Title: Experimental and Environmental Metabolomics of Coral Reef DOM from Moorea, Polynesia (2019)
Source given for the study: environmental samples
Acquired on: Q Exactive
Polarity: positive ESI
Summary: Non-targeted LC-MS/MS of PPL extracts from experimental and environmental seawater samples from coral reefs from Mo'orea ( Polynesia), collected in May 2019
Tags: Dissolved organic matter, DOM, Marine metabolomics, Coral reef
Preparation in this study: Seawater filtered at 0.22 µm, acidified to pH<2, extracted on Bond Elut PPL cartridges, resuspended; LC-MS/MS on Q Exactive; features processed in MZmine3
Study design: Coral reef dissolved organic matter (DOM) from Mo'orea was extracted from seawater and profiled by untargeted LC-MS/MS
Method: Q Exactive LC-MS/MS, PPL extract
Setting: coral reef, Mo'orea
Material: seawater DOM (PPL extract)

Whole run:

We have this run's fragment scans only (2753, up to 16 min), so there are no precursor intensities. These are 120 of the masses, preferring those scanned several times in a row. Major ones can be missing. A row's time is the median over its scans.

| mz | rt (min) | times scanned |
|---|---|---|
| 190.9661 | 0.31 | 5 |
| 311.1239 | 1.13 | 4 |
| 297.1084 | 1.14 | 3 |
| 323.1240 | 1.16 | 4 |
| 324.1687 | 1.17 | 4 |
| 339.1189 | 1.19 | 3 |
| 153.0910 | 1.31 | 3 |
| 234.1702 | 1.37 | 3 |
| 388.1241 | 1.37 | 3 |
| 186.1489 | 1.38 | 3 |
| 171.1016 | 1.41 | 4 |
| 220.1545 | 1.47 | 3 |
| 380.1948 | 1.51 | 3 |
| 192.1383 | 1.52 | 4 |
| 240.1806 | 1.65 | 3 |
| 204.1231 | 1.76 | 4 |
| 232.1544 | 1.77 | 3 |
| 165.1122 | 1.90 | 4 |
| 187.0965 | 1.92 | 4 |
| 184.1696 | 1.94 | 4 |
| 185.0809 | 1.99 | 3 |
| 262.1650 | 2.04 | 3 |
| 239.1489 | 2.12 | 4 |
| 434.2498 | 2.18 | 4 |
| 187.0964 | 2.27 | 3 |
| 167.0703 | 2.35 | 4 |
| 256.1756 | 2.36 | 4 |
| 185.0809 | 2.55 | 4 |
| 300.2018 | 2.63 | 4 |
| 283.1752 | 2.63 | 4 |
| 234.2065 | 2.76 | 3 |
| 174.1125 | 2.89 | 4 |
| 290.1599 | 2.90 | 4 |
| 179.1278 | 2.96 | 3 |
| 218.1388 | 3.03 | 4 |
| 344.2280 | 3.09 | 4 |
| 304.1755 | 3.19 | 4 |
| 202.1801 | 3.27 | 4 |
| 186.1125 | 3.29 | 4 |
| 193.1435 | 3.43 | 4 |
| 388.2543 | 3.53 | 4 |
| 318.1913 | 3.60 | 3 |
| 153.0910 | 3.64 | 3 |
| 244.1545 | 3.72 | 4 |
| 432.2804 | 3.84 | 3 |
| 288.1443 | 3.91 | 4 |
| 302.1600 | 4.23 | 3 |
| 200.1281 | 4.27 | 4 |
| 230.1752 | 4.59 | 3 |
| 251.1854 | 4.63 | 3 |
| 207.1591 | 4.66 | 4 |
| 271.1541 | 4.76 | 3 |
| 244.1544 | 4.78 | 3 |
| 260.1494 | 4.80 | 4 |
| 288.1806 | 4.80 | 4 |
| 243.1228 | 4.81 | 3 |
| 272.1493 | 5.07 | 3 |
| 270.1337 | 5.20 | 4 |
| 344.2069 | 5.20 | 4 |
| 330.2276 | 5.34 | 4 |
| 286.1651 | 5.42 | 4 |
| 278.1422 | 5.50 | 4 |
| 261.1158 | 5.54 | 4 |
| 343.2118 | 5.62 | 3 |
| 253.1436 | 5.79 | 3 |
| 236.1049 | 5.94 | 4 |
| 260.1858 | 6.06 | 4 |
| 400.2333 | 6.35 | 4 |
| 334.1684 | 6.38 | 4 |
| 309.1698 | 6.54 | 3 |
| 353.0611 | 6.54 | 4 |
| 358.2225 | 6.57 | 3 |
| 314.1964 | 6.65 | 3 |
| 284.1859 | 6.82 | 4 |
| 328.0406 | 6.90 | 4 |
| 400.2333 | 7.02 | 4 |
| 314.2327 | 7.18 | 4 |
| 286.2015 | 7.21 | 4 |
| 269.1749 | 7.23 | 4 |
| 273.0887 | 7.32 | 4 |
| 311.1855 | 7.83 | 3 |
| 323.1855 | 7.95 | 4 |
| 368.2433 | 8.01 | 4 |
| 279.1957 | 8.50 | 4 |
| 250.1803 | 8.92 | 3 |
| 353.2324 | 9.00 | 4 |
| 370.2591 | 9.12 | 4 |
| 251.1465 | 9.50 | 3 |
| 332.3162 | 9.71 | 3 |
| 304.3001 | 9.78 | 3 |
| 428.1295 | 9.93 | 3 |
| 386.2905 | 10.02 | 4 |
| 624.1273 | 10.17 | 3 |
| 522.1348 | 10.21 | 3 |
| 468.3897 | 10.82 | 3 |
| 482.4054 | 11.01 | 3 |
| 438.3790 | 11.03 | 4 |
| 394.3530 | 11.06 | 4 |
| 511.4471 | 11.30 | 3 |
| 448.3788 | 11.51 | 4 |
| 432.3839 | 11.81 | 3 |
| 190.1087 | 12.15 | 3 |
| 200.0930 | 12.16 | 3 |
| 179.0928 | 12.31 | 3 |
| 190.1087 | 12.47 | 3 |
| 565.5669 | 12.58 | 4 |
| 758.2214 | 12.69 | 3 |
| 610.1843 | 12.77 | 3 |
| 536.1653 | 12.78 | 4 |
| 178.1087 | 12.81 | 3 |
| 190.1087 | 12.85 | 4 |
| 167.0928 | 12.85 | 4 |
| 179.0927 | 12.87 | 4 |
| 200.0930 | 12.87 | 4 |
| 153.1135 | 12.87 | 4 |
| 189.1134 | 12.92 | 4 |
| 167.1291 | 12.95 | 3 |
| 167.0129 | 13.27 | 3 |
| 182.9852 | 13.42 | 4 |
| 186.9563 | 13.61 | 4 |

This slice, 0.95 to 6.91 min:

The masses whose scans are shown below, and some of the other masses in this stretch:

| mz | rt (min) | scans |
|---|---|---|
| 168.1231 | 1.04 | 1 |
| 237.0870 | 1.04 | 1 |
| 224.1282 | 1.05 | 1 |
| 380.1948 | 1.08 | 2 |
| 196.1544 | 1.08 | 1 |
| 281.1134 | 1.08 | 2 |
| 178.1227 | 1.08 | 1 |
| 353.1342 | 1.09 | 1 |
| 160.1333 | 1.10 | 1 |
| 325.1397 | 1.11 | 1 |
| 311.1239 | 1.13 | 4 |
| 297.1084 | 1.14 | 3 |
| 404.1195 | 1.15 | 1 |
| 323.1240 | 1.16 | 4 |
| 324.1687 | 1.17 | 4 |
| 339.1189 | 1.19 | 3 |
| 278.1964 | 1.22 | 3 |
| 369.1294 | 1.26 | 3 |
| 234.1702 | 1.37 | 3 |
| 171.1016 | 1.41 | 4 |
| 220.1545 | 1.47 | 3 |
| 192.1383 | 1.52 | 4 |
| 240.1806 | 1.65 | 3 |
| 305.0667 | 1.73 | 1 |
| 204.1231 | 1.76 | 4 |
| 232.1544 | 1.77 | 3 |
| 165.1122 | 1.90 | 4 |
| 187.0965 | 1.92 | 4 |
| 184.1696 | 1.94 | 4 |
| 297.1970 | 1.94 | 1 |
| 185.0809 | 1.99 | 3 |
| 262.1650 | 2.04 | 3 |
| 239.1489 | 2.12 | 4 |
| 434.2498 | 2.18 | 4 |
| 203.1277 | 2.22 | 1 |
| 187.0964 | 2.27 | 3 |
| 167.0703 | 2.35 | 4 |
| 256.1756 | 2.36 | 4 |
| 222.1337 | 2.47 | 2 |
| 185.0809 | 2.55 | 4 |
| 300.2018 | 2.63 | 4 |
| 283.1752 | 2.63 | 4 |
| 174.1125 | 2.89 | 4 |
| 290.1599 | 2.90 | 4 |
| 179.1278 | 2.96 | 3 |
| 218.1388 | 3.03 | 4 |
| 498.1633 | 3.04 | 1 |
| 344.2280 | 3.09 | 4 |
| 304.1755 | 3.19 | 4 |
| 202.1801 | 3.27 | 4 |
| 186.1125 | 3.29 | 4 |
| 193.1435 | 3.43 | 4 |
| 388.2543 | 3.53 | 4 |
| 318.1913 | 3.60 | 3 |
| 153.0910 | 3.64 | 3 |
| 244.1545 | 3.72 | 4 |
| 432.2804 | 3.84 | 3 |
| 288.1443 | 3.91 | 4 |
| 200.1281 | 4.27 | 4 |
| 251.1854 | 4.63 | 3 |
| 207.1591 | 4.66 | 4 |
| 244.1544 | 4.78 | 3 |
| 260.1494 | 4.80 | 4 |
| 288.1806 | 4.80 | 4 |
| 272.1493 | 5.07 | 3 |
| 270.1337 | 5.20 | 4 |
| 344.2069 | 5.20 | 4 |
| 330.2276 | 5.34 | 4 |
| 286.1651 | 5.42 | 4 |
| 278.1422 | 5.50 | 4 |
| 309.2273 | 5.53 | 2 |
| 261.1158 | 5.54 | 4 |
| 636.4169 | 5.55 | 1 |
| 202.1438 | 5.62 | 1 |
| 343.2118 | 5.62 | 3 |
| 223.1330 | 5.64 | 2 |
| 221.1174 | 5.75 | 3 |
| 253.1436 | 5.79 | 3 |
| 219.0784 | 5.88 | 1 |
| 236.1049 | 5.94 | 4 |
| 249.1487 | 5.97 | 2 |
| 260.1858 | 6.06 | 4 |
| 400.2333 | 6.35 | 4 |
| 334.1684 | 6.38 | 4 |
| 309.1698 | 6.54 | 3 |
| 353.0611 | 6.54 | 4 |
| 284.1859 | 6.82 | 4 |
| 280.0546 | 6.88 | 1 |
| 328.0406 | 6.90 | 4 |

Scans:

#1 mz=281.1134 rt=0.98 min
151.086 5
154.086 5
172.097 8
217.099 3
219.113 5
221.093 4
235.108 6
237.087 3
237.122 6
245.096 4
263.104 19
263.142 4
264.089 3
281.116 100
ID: Precursor loses H2O to 263.104, CH2O2 to 235.108, C2H4O2 to 221.093. Small ions: 172.097 C8H14NO3+, 154.086 C8H12NO2+, 151.086 C8H11N2O+.

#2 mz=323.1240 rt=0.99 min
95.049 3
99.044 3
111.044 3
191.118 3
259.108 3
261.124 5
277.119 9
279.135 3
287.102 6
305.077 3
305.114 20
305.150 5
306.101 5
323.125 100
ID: Composition C15H19N2O6+; not identified further.
Peak formulas, by exact mass: 323.125: C15H19N2O6+ (precursor); 305.114: C15H17N2O5+ loss of H2O; 279.135: C14H19N2O4+ loss of CO2; 277.119: C14H17N2O4+ loss of CH2O2; 261.124: C14H17N2O3+ loss of CH2O3; 259.108: C14H15N2O3+ loss of CH2O2 + H2O; 191.118: C11H15N2O+; 111.044: C6H7O2+; 99.044: C5H7O2+; 95.049: C6H7O+

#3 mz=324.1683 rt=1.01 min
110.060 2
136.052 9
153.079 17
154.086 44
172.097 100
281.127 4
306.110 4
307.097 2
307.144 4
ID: Small ions: 172.097 C8H14NO3+, 154.086 C8H12NO2+. Tentative formulas, best first: C13H27ClN3O4+, score 0.28.

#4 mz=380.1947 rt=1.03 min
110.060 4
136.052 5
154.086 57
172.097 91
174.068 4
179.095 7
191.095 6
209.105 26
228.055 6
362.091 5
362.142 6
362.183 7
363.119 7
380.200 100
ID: Small ions: 172.097 C8H14NO3+, 154.086 C8H12NO2+.

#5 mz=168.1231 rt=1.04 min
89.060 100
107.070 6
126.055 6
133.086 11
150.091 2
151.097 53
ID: Likely Triethylene glycol, OCCOCCOCCO (C6H14O4, [M+NH4]+).
Peak formulas, by exact mass: 151.097: C6H15O4+ loss of NH3; 107.070: C4H11O3+ from *OCCOCCO; 89.060: C4H9O2+ from *CCOCCO
Candidates for C6H14O4 [M+NH4]+, with the chance of each: Triethylene glycol, OCCOCCOCCO 81%; other 19%

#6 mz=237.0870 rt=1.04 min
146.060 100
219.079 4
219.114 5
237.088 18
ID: Composition C11H13N2O4+; not identified further.
Peak formulas, by exact mass: 237.088: C11H13N2O4+ (precursor); 146.060: C9H8NO+ loss of C2H5NO3

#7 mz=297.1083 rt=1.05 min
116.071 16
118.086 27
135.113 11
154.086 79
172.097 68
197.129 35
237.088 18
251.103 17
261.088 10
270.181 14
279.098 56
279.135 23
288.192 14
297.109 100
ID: Composition C13H17N2O6+; not identified further.
Peak formulas, by exact mass: 297.109: C13H17N2O6+ (precursor); 279.098: C13H15N2O5+ loss of H2O; 261.088: C13H13N2O4+ loss of 2 H2O; 251.103: C12H15N2O4+ loss of CH2O2; 237.088: C11H13N2O4+ loss of C2H4O2; 197.129: C10H17N2O2+ loss of C3O4; 172.097: C8H14NO3+; 154.086: C8H12NO2+; 118.086: C5H12NO2+; 116.071: C5H10NO2+

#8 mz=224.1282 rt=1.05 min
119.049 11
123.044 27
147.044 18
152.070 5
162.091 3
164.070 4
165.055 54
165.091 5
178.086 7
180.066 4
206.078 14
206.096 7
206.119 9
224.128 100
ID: Composition C12H18NO3+; not identified further.
Peak formulas, by exact mass: 224.128: C12H18NO3+ (precursor); 206.119: C12H16NO2+ loss of H2O; 180.066: C9H10NO3+ loss of C3H8; 178.086: C10H12NO2+ loss of C2H6O; 165.091: C10H13O2+ loss of C2H5NO; 165.055: C9H9O3+ loss of C3H9N; 164.070: C9H10NO2+ loss of C3H8O; 162.091: C10H12NO+ loss of C2H6O2; 152.070: C8H10NO2+ loss of C4H8O; 147.044: C9H7O2+; 123.044: C7H7O2+; 119.049: C8H7O+

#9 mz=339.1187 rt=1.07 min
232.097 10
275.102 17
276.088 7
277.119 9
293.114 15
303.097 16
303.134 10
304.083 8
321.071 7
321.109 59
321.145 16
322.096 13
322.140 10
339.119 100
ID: Likely formula C15H18N2O7 ([M+H]+, ion C15H19N2O7+).
Peak formulas, by exact mass: 339.119: C15H19N2O7+ (precursor); 321.109: C15H17N2O6+ loss of H2O; 303.097: C15H15N2O5+ loss of 2 H2O; 293.114: C14H17N2O5+ loss of CH2O2; 277.119: C14H17N2O4+ loss of CH2O3; 276.088: C14H14NO5+ loss of CH5NO2; 275.102: C14H15N2O4+ loss of CH2O2 + H2O; 232.097: C13H14NO3+

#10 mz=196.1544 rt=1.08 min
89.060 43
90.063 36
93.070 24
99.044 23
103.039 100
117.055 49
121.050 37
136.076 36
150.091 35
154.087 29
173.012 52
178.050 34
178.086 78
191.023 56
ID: Ion formula probably C8H22NO4+. A better scan would help confirm this.

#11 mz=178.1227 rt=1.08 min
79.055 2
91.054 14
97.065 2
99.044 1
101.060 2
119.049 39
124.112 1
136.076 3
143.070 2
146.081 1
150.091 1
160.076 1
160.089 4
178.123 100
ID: Composition C11H16NO+; not identified further.
Peak formulas, by exact mass: 178.123: C11H16NO+ (precursor); 136.076: C8H10NO+ loss of C3H6; 119.049: C8H7O+ loss of C3H9N; 97.065: C6H9O+ loss of C5H7N; 91.054: C7H7+ loss of C4H9NO; 79.055: C6H7+ loss of C5H9NO

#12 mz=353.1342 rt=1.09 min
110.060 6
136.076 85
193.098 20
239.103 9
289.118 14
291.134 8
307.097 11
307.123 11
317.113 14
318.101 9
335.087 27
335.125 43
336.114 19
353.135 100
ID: Ion formula probably C16H21N2O7+.
Peak formulas, by exact mass: 353.135: C16H21N2O7+ (precursor); 335.125: C16H19N2O6+ loss of H2O; 317.113: C16H17N2O5+ loss of 2 H2O; 291.134: C15H19N2O4+ loss of CH2O3; 289.118: C15H17N2O4+ loss of CH2O2 + H2O; 239.103: C11H15N2O4+; 193.098: C10H13N2O2+; 136.076: C8H10NO+; 110.060: C6H8NO+

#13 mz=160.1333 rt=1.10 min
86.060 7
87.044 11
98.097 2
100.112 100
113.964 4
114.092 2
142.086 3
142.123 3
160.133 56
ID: Composition C8H18NO2+; not identified further.
Peak formulas, by exact mass: 160.133: C8H18NO2+ (precursor); 100.112: C6H14N+ loss of C2H4O2; 87.044: C4H7O2+ loss of C4H11N; 86.060: C4H8NO+ loss of C4H10O

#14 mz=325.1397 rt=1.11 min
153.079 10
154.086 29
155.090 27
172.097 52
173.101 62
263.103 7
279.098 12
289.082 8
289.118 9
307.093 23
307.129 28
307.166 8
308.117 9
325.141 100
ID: Likely formula C15H20N2O6 ([M+H]+, ion C15H21N2O6+). A better scan would help confirm this.
Peak formulas, by exact mass: 325.141: C15H21N2O6+ (precursor); 307.129: C15H19N2O5+ loss of H2O; 289.118: C15H17N2O4+ loss of 2 H2O; 279.098: C13H15N2O5+ loss of C2H6O; 263.103: C13H15N2O4+ loss of C2H6O2; 172.097: C8H14NO3+; 154.086: C8H12NO2+; 153.079: C8H11NO2+•

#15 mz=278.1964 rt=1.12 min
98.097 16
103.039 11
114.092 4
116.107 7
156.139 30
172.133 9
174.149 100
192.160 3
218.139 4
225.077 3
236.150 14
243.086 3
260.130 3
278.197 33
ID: Likely formula C13H27NO5 ([M+H]+, ion C13H28NO5+). Likely class: Carboxylic acids and derivatives.
Peak formulas, by exact mass: 278.197: C13H28NO5+ (precursor); 236.150: C10H22NO5+ loss of C3H6; 174.149: C9H20NO2+; 172.133: C9H18NO2+; 156.139: C9H18NO+; 116.107: C6H14NO+; 114.092: C6H12NO+; 103.039: C4H7O3+; 98.097: C6H12N+

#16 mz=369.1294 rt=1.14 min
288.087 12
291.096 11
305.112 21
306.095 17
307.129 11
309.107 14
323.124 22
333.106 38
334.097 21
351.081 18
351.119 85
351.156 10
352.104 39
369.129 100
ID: Likely formula C16H20N2O8 ([M+H]+, ion C16H21N2O8+). A better scan would help confirm this.
Peak formulas, by exact mass: 369.129: C16H21N2O8+ (precursor); 352.104: C16H18NO8+ loss of NH3; 351.119: C16H19N2O7+ loss of H2O; 323.124: C15H19N2O6+ loss of CH2O2; 307.129: C15H19N2O5+ loss of CH2O3; 291.096: C11H17NO8+•; 288.087: C15H14NO5+

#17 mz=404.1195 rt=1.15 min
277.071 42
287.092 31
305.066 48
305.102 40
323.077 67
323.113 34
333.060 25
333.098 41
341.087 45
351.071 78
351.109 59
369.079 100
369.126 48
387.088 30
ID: Likely formula C16H18O11 ([M+NH4]+, ion C16H22NO11+).
Peak formulas, by exact mass: 351.071: C16H15O9+ loss of 2 H2O + NH3; 341.087: C15H17O9+ loss of CH5NO2; 333.060: C16H13O8+; 323.077: C15H15O8+; 305.066: C15H13O7+; 277.071: C14H13O6+

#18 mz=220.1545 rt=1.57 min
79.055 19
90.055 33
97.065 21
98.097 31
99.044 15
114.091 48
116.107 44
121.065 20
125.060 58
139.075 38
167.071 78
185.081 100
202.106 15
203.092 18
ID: Ion formula probably C10H22NO4+.
Peak formulas, by exact mass: 139.075: C8H11O2+; 125.060: C7H9O2+; 121.065: C8H9O+; 116.107: C6H14NO+; 114.091: C6H12NO+; 99.044: C5H7O2+; 98.097: C6H12N+; 97.065: C6H9O+; 90.055: C3H8NO2+; 79.055: C6H7+

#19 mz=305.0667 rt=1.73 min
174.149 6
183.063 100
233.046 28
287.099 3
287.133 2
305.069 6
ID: Likely formula C10H18O7S ([M+Na]+, ion C10H18NaO7S+). Another ion of the same compound would help confirm this.
Peak formulas, by exact mass: 305.069: C10H18NaO7S+ (precursor); 233.046: C7H14NaO5S+ loss of C3H4O2; 183.063: C7H12NaO4+

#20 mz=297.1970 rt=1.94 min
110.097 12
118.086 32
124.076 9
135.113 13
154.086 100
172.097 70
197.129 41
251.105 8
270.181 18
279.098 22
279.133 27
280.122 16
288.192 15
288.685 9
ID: Small ions: 135.113 C5H15N2O2+, 124.076 C7H10NO+, 118.086 C5H12NO2+, 110.097 C7H12N+.

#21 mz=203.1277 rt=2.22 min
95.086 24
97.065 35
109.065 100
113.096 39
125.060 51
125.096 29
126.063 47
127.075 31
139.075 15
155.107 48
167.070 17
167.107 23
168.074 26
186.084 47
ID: Likely formula C10H18O4 ([M+H]+, ion C10H19O4+).
Peak formulas, by exact mass: 167.107: C10H15O2+ loss of 2 H2O; 155.107: C9H15O2+ loss of CH4O2; 139.075: C8H11O2+; 127.075: C7H11O2+ loss of C3H8O2; 125.096: C8H13O+ loss of C2H6O3; 125.060: C7H9O2+; 113.096: C7H13O+ loss of C3H6O3; 109.065: C7H9O+; 97.065: C6H9O+; 95.086: C7H11+

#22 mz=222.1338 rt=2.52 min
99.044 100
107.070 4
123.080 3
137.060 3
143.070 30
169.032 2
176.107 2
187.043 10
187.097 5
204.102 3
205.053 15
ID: [M+NH4]+ of C9H16O5; a weak lead is 2-(2-hydroxyethoxy)ethyl 4-oxopentanoate, CC(=O)CCC(=O)OCCOCCO or something close to it.
Peak formulas, by exact mass: 187.097: C9H15O4+ loss of H2O + NH3; 143.070: C7H11O3+; 107.070: C4H11O3+; 99.044: C5H7O2+
Candidates for C9H16O5 [M+NH4]+, with the chance of each: 2-(2-hydroxyethoxy)ethyl 4-oxopentanoate, CC(=O)CCC(=O)OCCOCCO 41%; other 59%

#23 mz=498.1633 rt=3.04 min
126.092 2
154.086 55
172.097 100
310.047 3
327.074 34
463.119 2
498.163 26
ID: Small ions: 172.097 C8H14NO3+, 154.086 C8H12NO2+. Tentative formulas, best first: C26H25N3NaO6+, score 0.10.

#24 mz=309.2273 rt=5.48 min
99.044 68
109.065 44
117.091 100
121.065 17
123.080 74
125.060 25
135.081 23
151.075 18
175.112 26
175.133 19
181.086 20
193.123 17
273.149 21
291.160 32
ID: Likely formula C15H32O6 ([M+H]+, ion C15H33O6+).
Peak formulas, by exact mass: 193.123: C12H17O2+; 175.133: C9H19O3+; 151.075: C9H11O2+; 125.060: C7H9O2+; 121.065: C8H9O+; 117.091: C6H13O2+; 109.065: C7H9O+; 99.044: C5H7O2+

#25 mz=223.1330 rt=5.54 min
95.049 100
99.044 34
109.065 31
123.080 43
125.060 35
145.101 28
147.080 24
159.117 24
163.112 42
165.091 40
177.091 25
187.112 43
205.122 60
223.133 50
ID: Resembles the [M+H-2H2O]+ spectrum of Dihydroartemisinin (CC1CCC2C(C)C(O)OC3OC4(C)CCC1C32OO4, m/z 249.1485); the precursor differs by -C2H2. Ion formula C13H19O3+. Treat the relationship as a lead only.
Peak formulas, by exact mass: 223.133: C13H19O3+ (precursor); 205.122: C13H17O2+ loss of H2O; 187.112: C13H15O+ loss of 2 H2O; 165.091: C10H13O2+ loss of C3H6O; 163.112: C11H15O+ loss of C2H4O2; 159.117: C12H15+ loss of CH2O2 + H2O; 147.080: C10H11O+ loss of C3H8O2; 145.101: C11H13+ loss of C2H6O3; 125.060: C7H9O2+ loss of C6H10O; 109.065: C7H9O+; 99.044: C5H7O2+; 95.049: C6H7O+

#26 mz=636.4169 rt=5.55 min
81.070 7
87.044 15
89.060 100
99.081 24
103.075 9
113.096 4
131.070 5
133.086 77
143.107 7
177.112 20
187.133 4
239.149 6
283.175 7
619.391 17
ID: Likely formula C28H58O14 ([M+NH4]+, ion C28H62NO14+).
Peak formulas, by exact mass: 619.391: C28H59O14+ loss of NH3; 283.175: C12H27O7+; 239.149: C10H23O6+; 177.112: C8H17O4+; 143.107: C8H15O2+; 131.070: C6H11O3+; 103.075: C5H11O2+; 99.081: C6H11O+; 89.060: C4H9O2+; 87.044: C4H7O2+; 81.070: C6H9+

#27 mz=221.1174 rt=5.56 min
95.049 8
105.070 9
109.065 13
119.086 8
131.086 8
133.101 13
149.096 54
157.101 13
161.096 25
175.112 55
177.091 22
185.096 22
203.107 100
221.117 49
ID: Composition C13H17O3+; not identified further.
Peak formulas, by exact mass: 221.117: C13H17O3+ (precursor); 203.107: C13H15O2+ loss of H2O; 185.096: C13H13O+ loss of 2 H2O; 177.091: C11H13O2+ loss of C2H4O; 175.112: C12H15O+ loss of CH2O2; 161.096: C11H13O+ loss of C2H4O2; 157.101: C12H13+ loss of CH2O2 + H2O; 131.086: C10H11+ loss of C3H6O3; 119.086: C9H11+; 109.065: C7H9O+; 105.070: C8H9+; 95.049: C6H7O+

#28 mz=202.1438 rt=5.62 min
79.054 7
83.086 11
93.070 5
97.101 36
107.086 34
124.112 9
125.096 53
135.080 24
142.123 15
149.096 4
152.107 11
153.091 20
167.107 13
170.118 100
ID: Composition C10H20NO3+; not identified further. Likely class: Fatty Acyls.
Peak formulas, by exact mass: 170.118: C9H16NO2+ loss of CH4O; 167.107: C10H15O2+ loss of H2O + NH3; 153.091: C9H13O2+; 152.107: C9H14NO+; 142.123: C8H16NO+ loss of C2H4O2; 125.096: C8H13O+ loss of C2H7NO2; 124.112: C8H14N+ loss of C2H6O3; 107.086: C8H11+; 97.101: C7H13+; 93.070: C7H9+; 83.086: C6H11+; 79.054: C6H7+

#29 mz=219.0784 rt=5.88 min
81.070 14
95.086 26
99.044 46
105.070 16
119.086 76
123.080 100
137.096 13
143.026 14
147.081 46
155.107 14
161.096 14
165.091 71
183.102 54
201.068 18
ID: Ion formula probably C11H16KO2+. Another ion of the same compound would help confirm this.
Peak formulas, by exact mass: 201.068: C11H14KO+ loss of H2O; 165.091: C10H13O2+ loss of CH3K; 161.096: C11H13O+; 155.107: C9H15O2+ loss of C2HK; 147.081: C10H11O+; 143.026: C8H8K+ loss of C3H8O2; 137.096: C9H13O+ loss of C2H3KO; 119.086: C9H11+ loss of C2H5KO2; 105.070: C8H9+; 99.044: C5H7O2+; 95.086: C7H11+; 81.070: C6H9+

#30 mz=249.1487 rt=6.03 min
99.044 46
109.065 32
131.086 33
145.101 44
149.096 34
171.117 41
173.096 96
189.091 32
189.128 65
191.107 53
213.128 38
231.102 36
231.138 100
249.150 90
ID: Composition C15H21O3+; not identified further. Likely class: Prenol lipids. A better scan would help confirm this.
Peak formulas, by exact mass: 249.150: C15H21O3+ (precursor); 231.138: C15H19O2+ loss of H2O; 213.128: C15H17O+ loss of 2 H2O; 191.107: C12H15O2+ loss of C3H6O; 189.128: C13H17O+ loss of C2H4O2; 189.091: C12H13O2+ loss of C3H8O; 173.096: C12H13O+ loss of C3H8O2; 171.117: C13H15+ loss of C2H6O3; 145.101: C11H13+; 131.086: C10H11+; 109.065: C7H9O+; 99.044: C5H7O2+

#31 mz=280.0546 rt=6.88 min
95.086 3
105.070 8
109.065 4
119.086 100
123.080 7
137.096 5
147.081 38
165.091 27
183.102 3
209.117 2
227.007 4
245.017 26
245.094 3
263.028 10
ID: Likely formula C10H15BrO3 ([M+NH4]+, ion C10H19BrNO3+).
Peak formulas, by exact mass: 263.028: C10H16BrO3+ loss of NH3; 245.017: C10H14BrO2+ loss of H2O + NH3; 227.007: C10H12BrO+ loss of 2 H2O + NH3; 147.081: C10H11O+; 137.096: C9H13O+; 119.086: C9H11+; 109.065: C7H9O+; 105.070: C8H9+

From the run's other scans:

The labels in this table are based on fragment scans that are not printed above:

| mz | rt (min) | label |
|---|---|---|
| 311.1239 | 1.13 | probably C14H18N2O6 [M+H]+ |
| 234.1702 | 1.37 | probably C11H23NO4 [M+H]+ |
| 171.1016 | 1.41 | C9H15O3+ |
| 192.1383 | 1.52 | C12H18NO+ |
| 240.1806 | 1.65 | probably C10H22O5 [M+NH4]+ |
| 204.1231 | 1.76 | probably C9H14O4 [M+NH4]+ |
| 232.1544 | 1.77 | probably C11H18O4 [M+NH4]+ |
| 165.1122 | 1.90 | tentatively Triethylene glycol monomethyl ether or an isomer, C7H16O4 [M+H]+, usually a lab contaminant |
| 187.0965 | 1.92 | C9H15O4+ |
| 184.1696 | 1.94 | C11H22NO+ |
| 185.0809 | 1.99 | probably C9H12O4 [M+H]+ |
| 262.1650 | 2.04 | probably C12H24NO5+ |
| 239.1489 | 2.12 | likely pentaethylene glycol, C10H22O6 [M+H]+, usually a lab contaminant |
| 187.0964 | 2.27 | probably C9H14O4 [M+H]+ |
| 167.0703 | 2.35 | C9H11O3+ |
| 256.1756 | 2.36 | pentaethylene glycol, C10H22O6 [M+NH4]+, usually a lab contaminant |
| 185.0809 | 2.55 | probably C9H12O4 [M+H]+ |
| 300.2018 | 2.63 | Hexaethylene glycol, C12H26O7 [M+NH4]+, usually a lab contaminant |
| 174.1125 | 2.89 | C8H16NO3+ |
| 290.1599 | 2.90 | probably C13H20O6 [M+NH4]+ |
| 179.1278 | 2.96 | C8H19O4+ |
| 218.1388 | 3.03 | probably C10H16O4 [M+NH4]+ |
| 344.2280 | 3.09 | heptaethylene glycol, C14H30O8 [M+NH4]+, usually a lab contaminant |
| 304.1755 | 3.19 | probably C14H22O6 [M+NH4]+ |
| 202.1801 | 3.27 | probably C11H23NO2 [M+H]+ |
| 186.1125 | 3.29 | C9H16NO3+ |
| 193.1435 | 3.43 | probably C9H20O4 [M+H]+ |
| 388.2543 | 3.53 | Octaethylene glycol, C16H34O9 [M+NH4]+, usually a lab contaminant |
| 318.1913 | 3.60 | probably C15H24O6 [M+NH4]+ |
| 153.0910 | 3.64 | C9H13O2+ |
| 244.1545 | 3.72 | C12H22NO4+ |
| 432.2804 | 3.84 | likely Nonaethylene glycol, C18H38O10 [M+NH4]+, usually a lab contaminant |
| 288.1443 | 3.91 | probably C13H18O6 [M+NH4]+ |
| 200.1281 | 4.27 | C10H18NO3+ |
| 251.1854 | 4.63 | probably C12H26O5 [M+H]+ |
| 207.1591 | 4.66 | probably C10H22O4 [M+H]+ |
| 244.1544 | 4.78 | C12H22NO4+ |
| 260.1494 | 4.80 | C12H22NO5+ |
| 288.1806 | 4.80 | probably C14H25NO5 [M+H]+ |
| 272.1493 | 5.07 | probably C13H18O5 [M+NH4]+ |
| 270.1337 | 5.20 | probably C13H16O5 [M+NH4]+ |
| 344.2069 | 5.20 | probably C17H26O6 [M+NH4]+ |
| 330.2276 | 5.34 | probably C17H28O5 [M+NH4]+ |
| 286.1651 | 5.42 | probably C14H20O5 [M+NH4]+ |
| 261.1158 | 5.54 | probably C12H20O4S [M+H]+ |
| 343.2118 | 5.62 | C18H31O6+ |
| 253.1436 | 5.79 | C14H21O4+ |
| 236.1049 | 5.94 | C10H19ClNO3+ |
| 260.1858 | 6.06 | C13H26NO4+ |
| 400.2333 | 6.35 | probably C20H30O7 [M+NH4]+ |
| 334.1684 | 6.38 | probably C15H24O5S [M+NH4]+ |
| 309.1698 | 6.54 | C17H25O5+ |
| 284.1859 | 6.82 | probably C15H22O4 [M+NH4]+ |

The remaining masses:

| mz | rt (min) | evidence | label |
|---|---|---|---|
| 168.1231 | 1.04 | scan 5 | likely Triethylene glycol, C6H14O4 [M+NH4]+, usually a lab contaminant |
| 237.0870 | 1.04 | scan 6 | C11H13N2O4+ |
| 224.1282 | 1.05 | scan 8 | C12H18NO3+ |
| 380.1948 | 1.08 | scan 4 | unknown |
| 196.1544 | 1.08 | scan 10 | tentatively C8H22NO4+ |
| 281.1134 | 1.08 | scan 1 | unknown |
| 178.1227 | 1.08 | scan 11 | C11H16NO+ |
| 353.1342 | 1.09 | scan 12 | tentatively C16H21N2O7+ |
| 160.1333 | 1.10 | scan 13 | C8H18NO2+ |
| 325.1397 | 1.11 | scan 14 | probably C15H20N2O6 [M+H]+ |
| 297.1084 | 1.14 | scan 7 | C13H17N2O6+ |
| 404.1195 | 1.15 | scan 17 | probably C16H18O11 [M+NH4]+ |
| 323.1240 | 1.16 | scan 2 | C15H19N2O6+ |
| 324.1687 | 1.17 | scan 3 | unknown |
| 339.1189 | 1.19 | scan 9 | probably C15H18N2O7 [M+H]+ |
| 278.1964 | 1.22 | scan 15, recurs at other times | probably C13H27NO5 [M+H]+ (perhaps background, or a peak's tail) |
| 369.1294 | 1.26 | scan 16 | probably C16H20N2O8 [M+H]+ |
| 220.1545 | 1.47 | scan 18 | tentatively C10H22NO4+ |
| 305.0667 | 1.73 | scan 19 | probably C10H18O7S [M+Na]+ |
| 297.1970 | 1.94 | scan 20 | unknown |
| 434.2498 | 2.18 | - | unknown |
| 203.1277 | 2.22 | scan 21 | probably C10H18O4 [M+H]+ |
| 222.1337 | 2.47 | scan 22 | tentatively 2-(2-hydroxyethoxy)ethyl 4-oxopentanoate or an isomer, C9H16O5 [M+NH4]+, usually a lab contaminant |
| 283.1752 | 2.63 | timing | probably [M+H]+ of the molecule that gives 300.2018 (Hexaethylene glycol), usually a lab contaminant |
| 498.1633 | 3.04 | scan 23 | unknown |
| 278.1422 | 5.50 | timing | probably [M+NH4]+ of the molecule that gives 261.1158 (C12H20O4S) |
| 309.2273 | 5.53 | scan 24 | probably C15H32O6 [M+H]+ |
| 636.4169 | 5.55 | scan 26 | probably C28H58O14 [M+NH4]+, in a PEG-type series, so probably a contaminant |
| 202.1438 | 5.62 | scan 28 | C10H20NO3+ |
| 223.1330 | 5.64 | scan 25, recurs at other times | C13H19O3+ (perhaps background, or a peak's tail) |
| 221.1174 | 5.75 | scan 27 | C13H17O3+ |
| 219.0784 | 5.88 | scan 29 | tentatively C11H16KO2+ |
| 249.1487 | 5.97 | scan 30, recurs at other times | probably C15H21O3+ (perhaps background, or a peak's tail) |
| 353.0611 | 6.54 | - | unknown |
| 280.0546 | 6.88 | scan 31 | probably C10H15BrO3 [M+NH4]+ |
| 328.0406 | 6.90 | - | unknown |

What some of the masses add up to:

- At 2.63 min, 2 masses probably come from one molecule, Hexaethylene glycol (C12H26O7), usually a lab contaminant: 300.2018 [M+NH4]+ and 283.1752 [M+H]+.
- At 5.54 min, 2 masses probably come from one molecule, C12H20O4S: 261.1158 [M+H]+ and 278.1422 [M+NH4]+.